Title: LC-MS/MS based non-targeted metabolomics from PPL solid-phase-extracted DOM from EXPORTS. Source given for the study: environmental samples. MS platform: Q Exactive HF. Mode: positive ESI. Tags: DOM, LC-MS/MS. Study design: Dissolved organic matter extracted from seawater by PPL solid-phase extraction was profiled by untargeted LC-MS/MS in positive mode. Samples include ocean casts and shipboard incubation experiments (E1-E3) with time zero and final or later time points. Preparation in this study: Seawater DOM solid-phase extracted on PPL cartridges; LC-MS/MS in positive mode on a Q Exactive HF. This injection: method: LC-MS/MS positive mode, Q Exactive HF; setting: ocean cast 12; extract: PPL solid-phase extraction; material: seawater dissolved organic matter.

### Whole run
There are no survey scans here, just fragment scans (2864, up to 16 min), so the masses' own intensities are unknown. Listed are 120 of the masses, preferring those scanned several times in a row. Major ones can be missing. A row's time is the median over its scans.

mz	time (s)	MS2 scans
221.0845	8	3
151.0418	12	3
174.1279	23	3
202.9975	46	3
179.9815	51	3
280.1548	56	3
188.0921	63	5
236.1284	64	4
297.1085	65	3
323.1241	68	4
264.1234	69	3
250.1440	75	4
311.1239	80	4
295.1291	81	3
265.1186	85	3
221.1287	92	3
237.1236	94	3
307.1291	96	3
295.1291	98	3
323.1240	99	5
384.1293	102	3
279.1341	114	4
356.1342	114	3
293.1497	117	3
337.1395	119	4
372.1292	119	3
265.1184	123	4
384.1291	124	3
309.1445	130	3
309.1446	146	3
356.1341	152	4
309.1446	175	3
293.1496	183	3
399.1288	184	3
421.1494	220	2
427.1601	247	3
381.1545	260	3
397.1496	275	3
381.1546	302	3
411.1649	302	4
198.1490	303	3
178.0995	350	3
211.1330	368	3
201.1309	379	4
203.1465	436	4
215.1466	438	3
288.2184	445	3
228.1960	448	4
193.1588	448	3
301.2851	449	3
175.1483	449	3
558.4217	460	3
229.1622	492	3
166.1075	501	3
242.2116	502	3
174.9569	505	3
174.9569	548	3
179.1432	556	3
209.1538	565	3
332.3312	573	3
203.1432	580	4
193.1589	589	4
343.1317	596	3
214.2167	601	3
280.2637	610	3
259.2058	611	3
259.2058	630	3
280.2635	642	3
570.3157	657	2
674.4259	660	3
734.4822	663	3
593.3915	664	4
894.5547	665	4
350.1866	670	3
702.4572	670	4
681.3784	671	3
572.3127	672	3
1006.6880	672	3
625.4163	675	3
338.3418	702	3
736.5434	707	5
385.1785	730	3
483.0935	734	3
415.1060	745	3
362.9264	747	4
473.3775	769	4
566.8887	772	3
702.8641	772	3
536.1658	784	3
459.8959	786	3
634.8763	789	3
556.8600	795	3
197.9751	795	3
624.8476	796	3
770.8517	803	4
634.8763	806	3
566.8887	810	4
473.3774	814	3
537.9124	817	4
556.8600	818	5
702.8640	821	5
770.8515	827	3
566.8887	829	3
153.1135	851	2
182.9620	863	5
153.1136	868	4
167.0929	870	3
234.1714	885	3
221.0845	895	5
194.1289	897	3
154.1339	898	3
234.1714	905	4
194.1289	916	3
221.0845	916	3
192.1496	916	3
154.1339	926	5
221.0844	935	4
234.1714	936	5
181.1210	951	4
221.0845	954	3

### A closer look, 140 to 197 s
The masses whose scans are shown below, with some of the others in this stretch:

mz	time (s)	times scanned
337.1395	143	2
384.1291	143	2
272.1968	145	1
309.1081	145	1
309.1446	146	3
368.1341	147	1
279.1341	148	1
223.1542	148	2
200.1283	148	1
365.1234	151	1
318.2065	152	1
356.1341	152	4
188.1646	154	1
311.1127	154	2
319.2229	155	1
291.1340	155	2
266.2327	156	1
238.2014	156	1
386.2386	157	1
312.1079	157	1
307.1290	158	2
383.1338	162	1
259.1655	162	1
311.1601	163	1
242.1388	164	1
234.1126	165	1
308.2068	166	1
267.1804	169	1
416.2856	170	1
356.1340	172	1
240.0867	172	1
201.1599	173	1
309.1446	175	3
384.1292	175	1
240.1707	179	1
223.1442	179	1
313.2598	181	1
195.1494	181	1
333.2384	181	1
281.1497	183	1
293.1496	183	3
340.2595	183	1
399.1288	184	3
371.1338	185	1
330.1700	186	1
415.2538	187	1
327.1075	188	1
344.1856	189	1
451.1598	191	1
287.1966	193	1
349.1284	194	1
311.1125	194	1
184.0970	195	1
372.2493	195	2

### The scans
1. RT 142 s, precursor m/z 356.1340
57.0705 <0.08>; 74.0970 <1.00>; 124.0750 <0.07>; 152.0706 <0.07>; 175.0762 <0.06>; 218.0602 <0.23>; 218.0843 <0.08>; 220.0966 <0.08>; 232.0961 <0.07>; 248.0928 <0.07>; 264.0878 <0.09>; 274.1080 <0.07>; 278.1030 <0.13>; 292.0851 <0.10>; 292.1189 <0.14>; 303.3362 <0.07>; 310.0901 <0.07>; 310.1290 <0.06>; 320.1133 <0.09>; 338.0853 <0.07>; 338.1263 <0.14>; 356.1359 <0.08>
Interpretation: Ion formula C16H22NO8+; adduct and structure open. Confidence 0.94.
Annotated peaks: 57.0705 C4H9+; 74.0970 C4H12N+; 152.0706 C8H10NO2+; 175.0762 C11H11O2+; 220.0966 C12H14NO3+; 248.0928 C13H14NO4+; 264.0878 C13H14NO5+ loss of C3H8O3; 274.1080 C15H16NO4+; 278.1030 C14H16NO5+ loss of C2H6O3; 292.1189 C15H18NO5+ loss of CH2O2 + H2O; 310.1290 C15H20NO6+ loss of CH2O2; 320.1133 C16H18NO6+ loss of 2 H2O; 356.1359 C16H22NO8+ precursor

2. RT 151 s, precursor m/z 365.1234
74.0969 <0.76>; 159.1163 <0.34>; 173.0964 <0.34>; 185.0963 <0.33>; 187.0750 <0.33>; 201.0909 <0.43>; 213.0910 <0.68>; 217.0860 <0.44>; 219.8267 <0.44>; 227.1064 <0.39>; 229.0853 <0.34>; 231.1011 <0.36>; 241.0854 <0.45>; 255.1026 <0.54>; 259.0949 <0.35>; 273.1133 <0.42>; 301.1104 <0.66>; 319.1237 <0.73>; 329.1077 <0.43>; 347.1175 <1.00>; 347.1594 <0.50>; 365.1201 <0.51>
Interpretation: Ion C18H21O8+, likely [M+H]+ of C18H20O8; structure open.

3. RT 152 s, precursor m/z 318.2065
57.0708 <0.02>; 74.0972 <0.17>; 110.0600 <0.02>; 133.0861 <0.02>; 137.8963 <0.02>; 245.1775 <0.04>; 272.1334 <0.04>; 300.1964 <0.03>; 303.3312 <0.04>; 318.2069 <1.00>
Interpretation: Ion formula C19H28NO3+; adduct and structure open. Confidence 0.95.
Annotated peaks: 57.0708 C4H9+; 74.0972 C4H12N+; 110.0600 C6H8NO+; 245.1775 C16H23NO+•; 300.1964 C19H26NO2+ loss of H2O; 318.2069 C19H28NO3+ precursor

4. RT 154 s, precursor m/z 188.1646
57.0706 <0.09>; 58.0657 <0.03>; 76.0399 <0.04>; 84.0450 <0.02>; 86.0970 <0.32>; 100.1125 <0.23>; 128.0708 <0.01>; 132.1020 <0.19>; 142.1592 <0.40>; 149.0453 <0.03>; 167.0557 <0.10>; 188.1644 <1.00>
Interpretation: Ion C10H22NO2+, likely [M+H]+ of C10H21NO2; structure open. Confidence 0.99. Class: Carboxylic acids and derivatives.
Structure candidates for C10H21NO2 [M+H]+, most likely first: 2-(dibutylamino)acetic acid, CCCCN(CCCC)CC(=O)O 41%; something else 59%
Annotated peaks: 57.0706 C4H9+; 58.0657 C3H8N+; 76.0399 C2H6NO2+; 84.0450 C4H6NO+; 86.0970 C5H12N+; 100.1125 C6H14N+ loss of C4H8O2; 132.1020 C6H14NO2+ loss of C4H8; 142.1592 C9H20N+ loss of CH2O2; 188.1644 C10H22NO2+ precursor

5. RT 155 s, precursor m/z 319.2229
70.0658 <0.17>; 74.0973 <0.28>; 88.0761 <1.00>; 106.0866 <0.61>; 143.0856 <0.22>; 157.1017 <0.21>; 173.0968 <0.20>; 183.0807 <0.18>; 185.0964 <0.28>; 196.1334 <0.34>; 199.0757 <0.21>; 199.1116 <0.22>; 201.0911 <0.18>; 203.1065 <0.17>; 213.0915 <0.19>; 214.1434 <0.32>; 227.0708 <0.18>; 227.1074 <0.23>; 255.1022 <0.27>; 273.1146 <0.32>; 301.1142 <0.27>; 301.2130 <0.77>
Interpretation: Best ion formula, uncertain: C15H31N2O5+.

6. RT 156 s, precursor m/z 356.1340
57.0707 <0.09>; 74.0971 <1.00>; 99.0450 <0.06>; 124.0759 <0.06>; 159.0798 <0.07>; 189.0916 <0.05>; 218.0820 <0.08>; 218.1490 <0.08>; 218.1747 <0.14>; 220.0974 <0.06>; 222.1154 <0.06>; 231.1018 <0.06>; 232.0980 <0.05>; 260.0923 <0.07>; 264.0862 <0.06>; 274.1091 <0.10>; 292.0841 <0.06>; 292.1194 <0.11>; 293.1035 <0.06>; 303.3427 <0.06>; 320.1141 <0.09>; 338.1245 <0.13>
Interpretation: Ion formula C16H22NO8+; adduct and structure open. Confidence 0.98.
Annotated peaks: 57.0707 C4H9+; 74.0971 C4H12N+; 99.0450 C5H7O2+; 124.0759 C7H10NO+; 189.0916 C12H13O2+; 218.0820 C12H12NO3+; 220.0974 C12H14NO3+; 231.1018 C14H15O3+; 232.0980 C13H14NO3+; 260.0923 C14H14NO4+; 274.1091 C15H16NO4+; 292.1194 C15H18NO5+ loss of CH2O2 + H2O; 293.1035 C15H17O6+ loss of CH5NO2; 320.1141 C16H18NO6+ loss of 2 H2O; 338.1245 C16H20NO7+ loss of H2O

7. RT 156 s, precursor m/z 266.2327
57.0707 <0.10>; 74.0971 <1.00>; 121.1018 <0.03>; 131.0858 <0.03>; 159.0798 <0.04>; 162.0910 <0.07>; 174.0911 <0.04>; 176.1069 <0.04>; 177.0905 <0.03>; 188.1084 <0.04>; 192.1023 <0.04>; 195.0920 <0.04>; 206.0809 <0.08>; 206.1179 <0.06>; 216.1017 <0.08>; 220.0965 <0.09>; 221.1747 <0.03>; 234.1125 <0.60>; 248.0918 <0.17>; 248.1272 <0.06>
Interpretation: Best ion formula, uncertain: C13H32NO4+. The call may need more than this one scan. Confidence 0.61.
Annotated peaks: 57.0707 C4H9+

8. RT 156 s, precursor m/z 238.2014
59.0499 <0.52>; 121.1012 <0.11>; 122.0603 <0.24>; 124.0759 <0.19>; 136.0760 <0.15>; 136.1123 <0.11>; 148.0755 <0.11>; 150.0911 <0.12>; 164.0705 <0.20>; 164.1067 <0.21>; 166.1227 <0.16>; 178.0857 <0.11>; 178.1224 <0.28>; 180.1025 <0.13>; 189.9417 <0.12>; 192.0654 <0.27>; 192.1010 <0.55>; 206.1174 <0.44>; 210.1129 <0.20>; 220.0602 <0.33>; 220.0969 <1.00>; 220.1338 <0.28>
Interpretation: No annotation.

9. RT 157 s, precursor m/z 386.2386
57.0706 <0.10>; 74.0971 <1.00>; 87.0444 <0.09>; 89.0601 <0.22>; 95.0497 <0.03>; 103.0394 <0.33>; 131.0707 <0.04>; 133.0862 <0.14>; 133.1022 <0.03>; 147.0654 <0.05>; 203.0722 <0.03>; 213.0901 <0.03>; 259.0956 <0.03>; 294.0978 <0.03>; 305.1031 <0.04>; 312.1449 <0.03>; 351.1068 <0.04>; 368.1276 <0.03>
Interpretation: Best ion formula, uncertain: C16H36NO9+. Confidence 0.84.
Annotated peaks: 57.0706 C4H9+; 87.0444 C4H7O2+; 89.0601 C4H9O2+; 103.0394 C4H7O3+; 131.0707 C6H11O3+; 133.0862 C6H13O3+; 147.0654 C6H11O4+

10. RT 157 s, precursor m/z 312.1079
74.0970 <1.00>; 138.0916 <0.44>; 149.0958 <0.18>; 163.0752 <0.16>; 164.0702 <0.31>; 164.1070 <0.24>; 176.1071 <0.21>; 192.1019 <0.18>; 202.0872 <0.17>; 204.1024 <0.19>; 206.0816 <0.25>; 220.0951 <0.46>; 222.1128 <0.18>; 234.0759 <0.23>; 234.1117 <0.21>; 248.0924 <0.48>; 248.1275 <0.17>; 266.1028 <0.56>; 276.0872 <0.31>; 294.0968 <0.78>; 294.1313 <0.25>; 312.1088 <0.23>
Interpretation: Ion C14H18NO7+, likely [M+H]+ of C14H17NO7; structure open. Confidence 0.85.
Annotated peaks: 74.0970 C4H12N+; 138.0916 C8H12NO+; 149.0958 C10H13O+; 163.0752 C10H11O2+; 164.0702 C9H10NO2+; 164.1070 C10H14NO+; 176.1071 C11H14NO+; 192.1019 C11H14NO2+; 202.0872 C12H12NO2+; 204.1024 C12H14NO2+; 206.0816 C11H12NO3+; 222.1128 C12H16NO3+ loss of C2H2O4; 248.0924 C13H14NO4+ loss of CH2O2 + H2O; 266.1028 C13H16NO5+ loss of CH2O2; 276.0872 C14H14NO5+ loss of 2 H2O; 312.1088 C14H18NO7+ precursor

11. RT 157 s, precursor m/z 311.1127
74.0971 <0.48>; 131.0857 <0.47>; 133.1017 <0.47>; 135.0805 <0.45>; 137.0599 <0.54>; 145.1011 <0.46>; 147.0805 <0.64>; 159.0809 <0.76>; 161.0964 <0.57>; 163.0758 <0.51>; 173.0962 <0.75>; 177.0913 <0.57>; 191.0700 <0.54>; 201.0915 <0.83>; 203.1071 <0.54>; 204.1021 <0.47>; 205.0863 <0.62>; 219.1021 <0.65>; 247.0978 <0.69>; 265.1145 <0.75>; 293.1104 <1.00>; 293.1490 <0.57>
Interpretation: Ion C15H19O7+, likely [M+H]+ of C15H18O7; structure open. Confidence 0.93.
Annotated peaks: 131.0857 C10H11+; 133.1017 C10H13+; 135.0805 C9H11O+; 137.0599 C8H9O2+; 145.1011 C11H13+; 147.0805 C10H11O+; 159.0809 C11H11O+; 161.0964 C11H13O+; 163.0758 C10H11O2+; 173.0962 C12H13O+; 177.0913 C11H13O2+; 191.0700 C11H11O3+; 201.0915 C13H13O2+; 203.1071 C13H15O2+; 205.0863 C12H13O3+; 219.1021 C13H15O3+ loss of C2H4O4; 247.0978 C14H15O4+ loss of CH2O2 + H2O

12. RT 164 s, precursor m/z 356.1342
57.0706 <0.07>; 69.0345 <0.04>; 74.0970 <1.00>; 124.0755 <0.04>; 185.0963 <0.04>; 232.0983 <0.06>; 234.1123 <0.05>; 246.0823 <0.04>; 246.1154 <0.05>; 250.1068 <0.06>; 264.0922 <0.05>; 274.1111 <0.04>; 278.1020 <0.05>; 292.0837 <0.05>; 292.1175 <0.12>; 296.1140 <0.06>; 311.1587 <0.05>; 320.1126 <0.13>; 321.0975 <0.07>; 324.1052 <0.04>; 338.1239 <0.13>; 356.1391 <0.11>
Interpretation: Ion formula C16H22NO8+; adduct and structure open. Confidence 0.98.
Annotated peaks: 57.0706 C4H9+; 69.0345 C4H5O+; 74.0970 C4H12N+; 124.0755 C7H10NO+; 185.0963 C13H13O+; 232.0983 C13H14NO3+; 296.1140 C14H18NO6+ loss of C2H4O2; 321.0975 C16H17O7+ loss of H2O + NH3; 338.1239 C16H20NO7+ loss of H2O; 356.1391 C16H22NO8+ precursor

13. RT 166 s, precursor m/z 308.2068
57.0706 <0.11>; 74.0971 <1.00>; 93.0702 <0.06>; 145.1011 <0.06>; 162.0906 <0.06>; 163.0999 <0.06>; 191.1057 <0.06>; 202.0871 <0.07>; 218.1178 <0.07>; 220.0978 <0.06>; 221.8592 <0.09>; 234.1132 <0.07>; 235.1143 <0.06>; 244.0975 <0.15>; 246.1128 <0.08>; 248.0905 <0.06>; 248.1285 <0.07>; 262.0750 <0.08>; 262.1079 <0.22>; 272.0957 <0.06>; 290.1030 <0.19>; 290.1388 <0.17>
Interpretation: Ion formula C14H30NO6+; adduct and structure open. This ion alone may not settle the call. Confidence 0.93.
Annotated peaks: 57.0706 C4H9+; 74.0971 C4H12N+; 93.0702 C7H9+; 145.1011 C11H13+

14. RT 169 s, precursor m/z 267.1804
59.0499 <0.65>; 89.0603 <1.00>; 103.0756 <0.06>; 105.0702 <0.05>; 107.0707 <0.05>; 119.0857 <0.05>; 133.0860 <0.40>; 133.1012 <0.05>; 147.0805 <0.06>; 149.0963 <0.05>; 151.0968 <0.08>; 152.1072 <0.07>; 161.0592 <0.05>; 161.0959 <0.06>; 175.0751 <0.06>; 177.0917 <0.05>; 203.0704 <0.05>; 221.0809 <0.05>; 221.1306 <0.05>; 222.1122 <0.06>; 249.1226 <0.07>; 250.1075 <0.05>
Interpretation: Ion C12H27O6+, likely [M+H]+ of C12H26O6; structure open. Confidence 0.98.
Annotated peaks: 59.0499 C3H7O+; 89.0603 C4H9O2+; 103.0756 C5H11O2+; 105.0702 C8H9+; 107.0707 C4H11O3+; 119.0857 C9H11+; 133.0860 C6H13O3+; 133.1012 C10H13+; 149.0963 C10H13O+; 151.0968 C6H15O4+

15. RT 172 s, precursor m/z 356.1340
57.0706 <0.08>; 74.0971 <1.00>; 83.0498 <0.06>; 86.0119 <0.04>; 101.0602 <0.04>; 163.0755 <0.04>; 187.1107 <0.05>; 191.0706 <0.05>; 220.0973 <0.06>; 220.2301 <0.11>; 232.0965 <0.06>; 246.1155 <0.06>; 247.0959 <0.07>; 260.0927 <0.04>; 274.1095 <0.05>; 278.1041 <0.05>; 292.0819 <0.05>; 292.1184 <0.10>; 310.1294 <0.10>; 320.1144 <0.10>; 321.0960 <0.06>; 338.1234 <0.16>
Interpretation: Ion formula C16H22NO8+; adduct and structure open. Confidence 0.98.
Annotated peaks: 57.0706 C4H9+; 74.0971 C4H12N+; 83.0498 C5H7O+; 101.0602 C5H9O2+; 163.0755 C10H11O2+; 191.0706 C11H11O3+; 220.0973 C12H14NO3+; 260.0927 C14H14NO4+; 278.1041 C14H16NO5+ loss of C2H6O3; 292.0819 C14H14NO6+; 292.1184 C15H18NO5+ loss of CH2O2 + H2O; 310.1294 C15H20NO6+ loss of CH2O2; 320.1144 C16H18NO6+ loss of 2 H2O

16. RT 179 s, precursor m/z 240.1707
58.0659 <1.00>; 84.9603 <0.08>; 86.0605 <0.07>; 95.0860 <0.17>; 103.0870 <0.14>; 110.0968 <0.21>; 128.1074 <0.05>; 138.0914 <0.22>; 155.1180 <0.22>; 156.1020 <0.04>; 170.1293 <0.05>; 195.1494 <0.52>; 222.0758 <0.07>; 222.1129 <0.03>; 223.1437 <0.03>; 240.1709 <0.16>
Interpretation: Ion formula C12H22N3O2+; adduct and structure open. Confidence 0.94.
Annotated peaks: 58.0659 C3H8N+; 86.0605 C4H8NO+; 95.0860 C7H11+; 103.0870 C4H11N2O+; 110.0968 C7H12N+; 128.1074 C7H14NO+; 138.0914 C8H12NO+; 155.1180 C8H15N2O+ loss of C4H7NO; 170.1293 C8H16N3O+ loss of C4H6O; 195.1494 C11H19N2O+ loss of CH3NO; 240.1709 C12H22N3O2+ precursor

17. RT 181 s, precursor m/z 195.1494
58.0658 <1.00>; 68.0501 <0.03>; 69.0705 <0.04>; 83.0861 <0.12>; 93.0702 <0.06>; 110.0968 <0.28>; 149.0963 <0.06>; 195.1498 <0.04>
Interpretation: Ion formula C11H19N2O+; adduct and structure open. Confidence 1.00.
Annotated peaks: 58.0658 C3H8N+; 69.0705 C5H9+; 83.0861 C6H11+; 93.0702 C7H9+; 110.0968 C7H12N+ loss of C4H7NO; 149.0963 C10H13O+ loss of CH6N2; 195.1498 C11H19N2O+ precursor

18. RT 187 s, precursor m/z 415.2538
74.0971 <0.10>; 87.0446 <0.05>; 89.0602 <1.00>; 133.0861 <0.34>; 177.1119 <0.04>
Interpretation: Best structure, with high confidence: Nonaethylene glycol, OCCOCCOCCOCCOCCOCCOCCOCCOCCO (C18H38O10, [M+H]+). Confidence 0.92. Class: Organooxygen compounds.
Structure candidates for C18H38O10 [M+H]+, most likely first: Nonaethylene glycol, OCCOCCOCCOCCOCCOCCOCCOCCOCCO 92%; something else 8%
Annotated peaks: 87.0446 C4H7O2+; 89.0602 C4H9O2+; 133.0861 C6H13O3+; 177.1119 C8H17O4+

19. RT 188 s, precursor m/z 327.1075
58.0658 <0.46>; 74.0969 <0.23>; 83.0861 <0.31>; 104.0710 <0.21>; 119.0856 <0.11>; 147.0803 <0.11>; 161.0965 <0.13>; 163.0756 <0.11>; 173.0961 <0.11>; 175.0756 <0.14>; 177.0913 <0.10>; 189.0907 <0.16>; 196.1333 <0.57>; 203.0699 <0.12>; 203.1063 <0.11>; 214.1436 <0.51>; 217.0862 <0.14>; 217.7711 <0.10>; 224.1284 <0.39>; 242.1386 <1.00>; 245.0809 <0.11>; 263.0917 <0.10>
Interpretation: Best ion formula, uncertain: C15H19O8+. Some main peaks are unassigned, so the spectrum may be mixed.

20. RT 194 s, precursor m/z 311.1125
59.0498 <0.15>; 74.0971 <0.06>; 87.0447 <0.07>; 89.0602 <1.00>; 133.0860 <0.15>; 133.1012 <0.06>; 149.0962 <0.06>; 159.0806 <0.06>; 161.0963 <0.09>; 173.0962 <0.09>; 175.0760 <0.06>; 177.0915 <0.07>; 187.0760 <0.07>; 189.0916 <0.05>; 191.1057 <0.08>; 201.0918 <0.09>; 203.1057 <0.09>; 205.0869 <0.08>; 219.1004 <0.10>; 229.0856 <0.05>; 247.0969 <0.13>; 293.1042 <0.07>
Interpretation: Ion C15H19O7+, likely [M+H]+ of C15H18O7; structure open. Confidence 0.94.
Annotated peaks: 59.0498 C3H7O+; 87.0447 C4H7O2+; 89.0602 C4H9O2+; 133.0860 C6H13O3+; 133.1012 C10H13+; 149.0962 C10H13O+; 159.0806 C11H11O+; 161.0963 C11H13O+; 173.0962 C12H13O+; 175.0760 C11H11O2+; 177.0915 C11H13O2+; 187.0760 C12H11O2+; 189.0916 C12H13O2+; 201.0918 C13H13O2+; 205.0869 C12H13O3+; 247.0969 C14H15O4+ loss of CH2O2 + H2O

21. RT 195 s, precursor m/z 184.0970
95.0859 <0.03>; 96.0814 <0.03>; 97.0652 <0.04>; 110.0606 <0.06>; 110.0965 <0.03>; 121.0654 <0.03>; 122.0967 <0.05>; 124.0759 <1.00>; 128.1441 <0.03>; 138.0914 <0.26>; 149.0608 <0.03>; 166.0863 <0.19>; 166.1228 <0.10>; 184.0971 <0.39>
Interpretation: Ion formula C9H14NO3+; adduct and structure open. Confidence 1.00.
Annotated peaks: 97.0652 C6H9O+ loss of C3H5NO2; 110.0606 C6H8NO+ loss of C3H6O2; 122.0967 C8H12N+ loss of CH2O3; 124.0759 C7H10NO+ loss of C2H4O2; 138.0914 C8H12NO+ loss of CH2O2; 166.0863 C9H12NO2+ loss of H2O; 184.0971 C9H14NO3+ precursor

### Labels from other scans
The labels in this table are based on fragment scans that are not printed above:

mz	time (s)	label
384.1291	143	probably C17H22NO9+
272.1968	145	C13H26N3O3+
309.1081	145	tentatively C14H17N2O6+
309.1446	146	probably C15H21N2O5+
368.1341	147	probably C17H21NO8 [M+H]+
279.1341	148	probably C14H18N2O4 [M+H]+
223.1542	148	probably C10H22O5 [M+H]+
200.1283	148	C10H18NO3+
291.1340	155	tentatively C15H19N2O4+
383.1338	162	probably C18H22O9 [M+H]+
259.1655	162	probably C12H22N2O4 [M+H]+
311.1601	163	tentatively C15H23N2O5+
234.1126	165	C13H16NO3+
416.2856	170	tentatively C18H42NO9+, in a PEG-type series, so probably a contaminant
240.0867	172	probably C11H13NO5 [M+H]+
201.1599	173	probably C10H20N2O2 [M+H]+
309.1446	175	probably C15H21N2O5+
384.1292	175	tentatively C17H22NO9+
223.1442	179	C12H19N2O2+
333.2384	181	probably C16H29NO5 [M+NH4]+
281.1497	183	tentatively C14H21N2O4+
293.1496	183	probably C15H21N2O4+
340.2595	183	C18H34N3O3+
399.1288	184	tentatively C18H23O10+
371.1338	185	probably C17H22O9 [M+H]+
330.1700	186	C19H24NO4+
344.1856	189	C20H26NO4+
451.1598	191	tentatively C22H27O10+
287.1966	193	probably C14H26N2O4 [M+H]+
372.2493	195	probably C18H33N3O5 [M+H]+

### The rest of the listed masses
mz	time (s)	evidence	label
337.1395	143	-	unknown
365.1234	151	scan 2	probably C18H20O8 [M+H]+
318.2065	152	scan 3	C19H28NO3+
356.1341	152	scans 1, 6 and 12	C16H22NO8+
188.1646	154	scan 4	probably C10H21NO2 [M+H]+
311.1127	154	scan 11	probably C15H18O7 [M+H]+
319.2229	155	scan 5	tentatively C15H31N2O5+
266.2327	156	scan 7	tentatively C13H32NO4+
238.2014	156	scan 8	unknown
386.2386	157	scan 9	tentatively C16H36NO9+
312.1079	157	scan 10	probably C14H17NO7 [M+H]+
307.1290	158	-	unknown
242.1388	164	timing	probably [M+H-NH3]+ of the molecule that gives 259.1655 (C12H22N2O4)
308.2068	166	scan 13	probably C14H30NO6+
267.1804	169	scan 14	probably C12H26O6 [M+H]+
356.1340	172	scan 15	C16H22NO8+
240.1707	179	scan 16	C12H22N3O2+
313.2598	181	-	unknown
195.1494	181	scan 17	C11H19N2O+
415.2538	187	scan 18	Nonaethylene glycol, C18H38O10 [M+H]+, usually a lab contaminant
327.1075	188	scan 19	tentatively C15H19O8+ (the spectrum may be mixed)
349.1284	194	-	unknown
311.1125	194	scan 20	probably C15H18O7 [M+H]+
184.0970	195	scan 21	C9H14NO3+

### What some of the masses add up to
- At 162 s, 2 masses probably come from one molecule, C12H22N2O4: 259.1655 [M+H]+ and 242.1388 [M+H-NH3]+.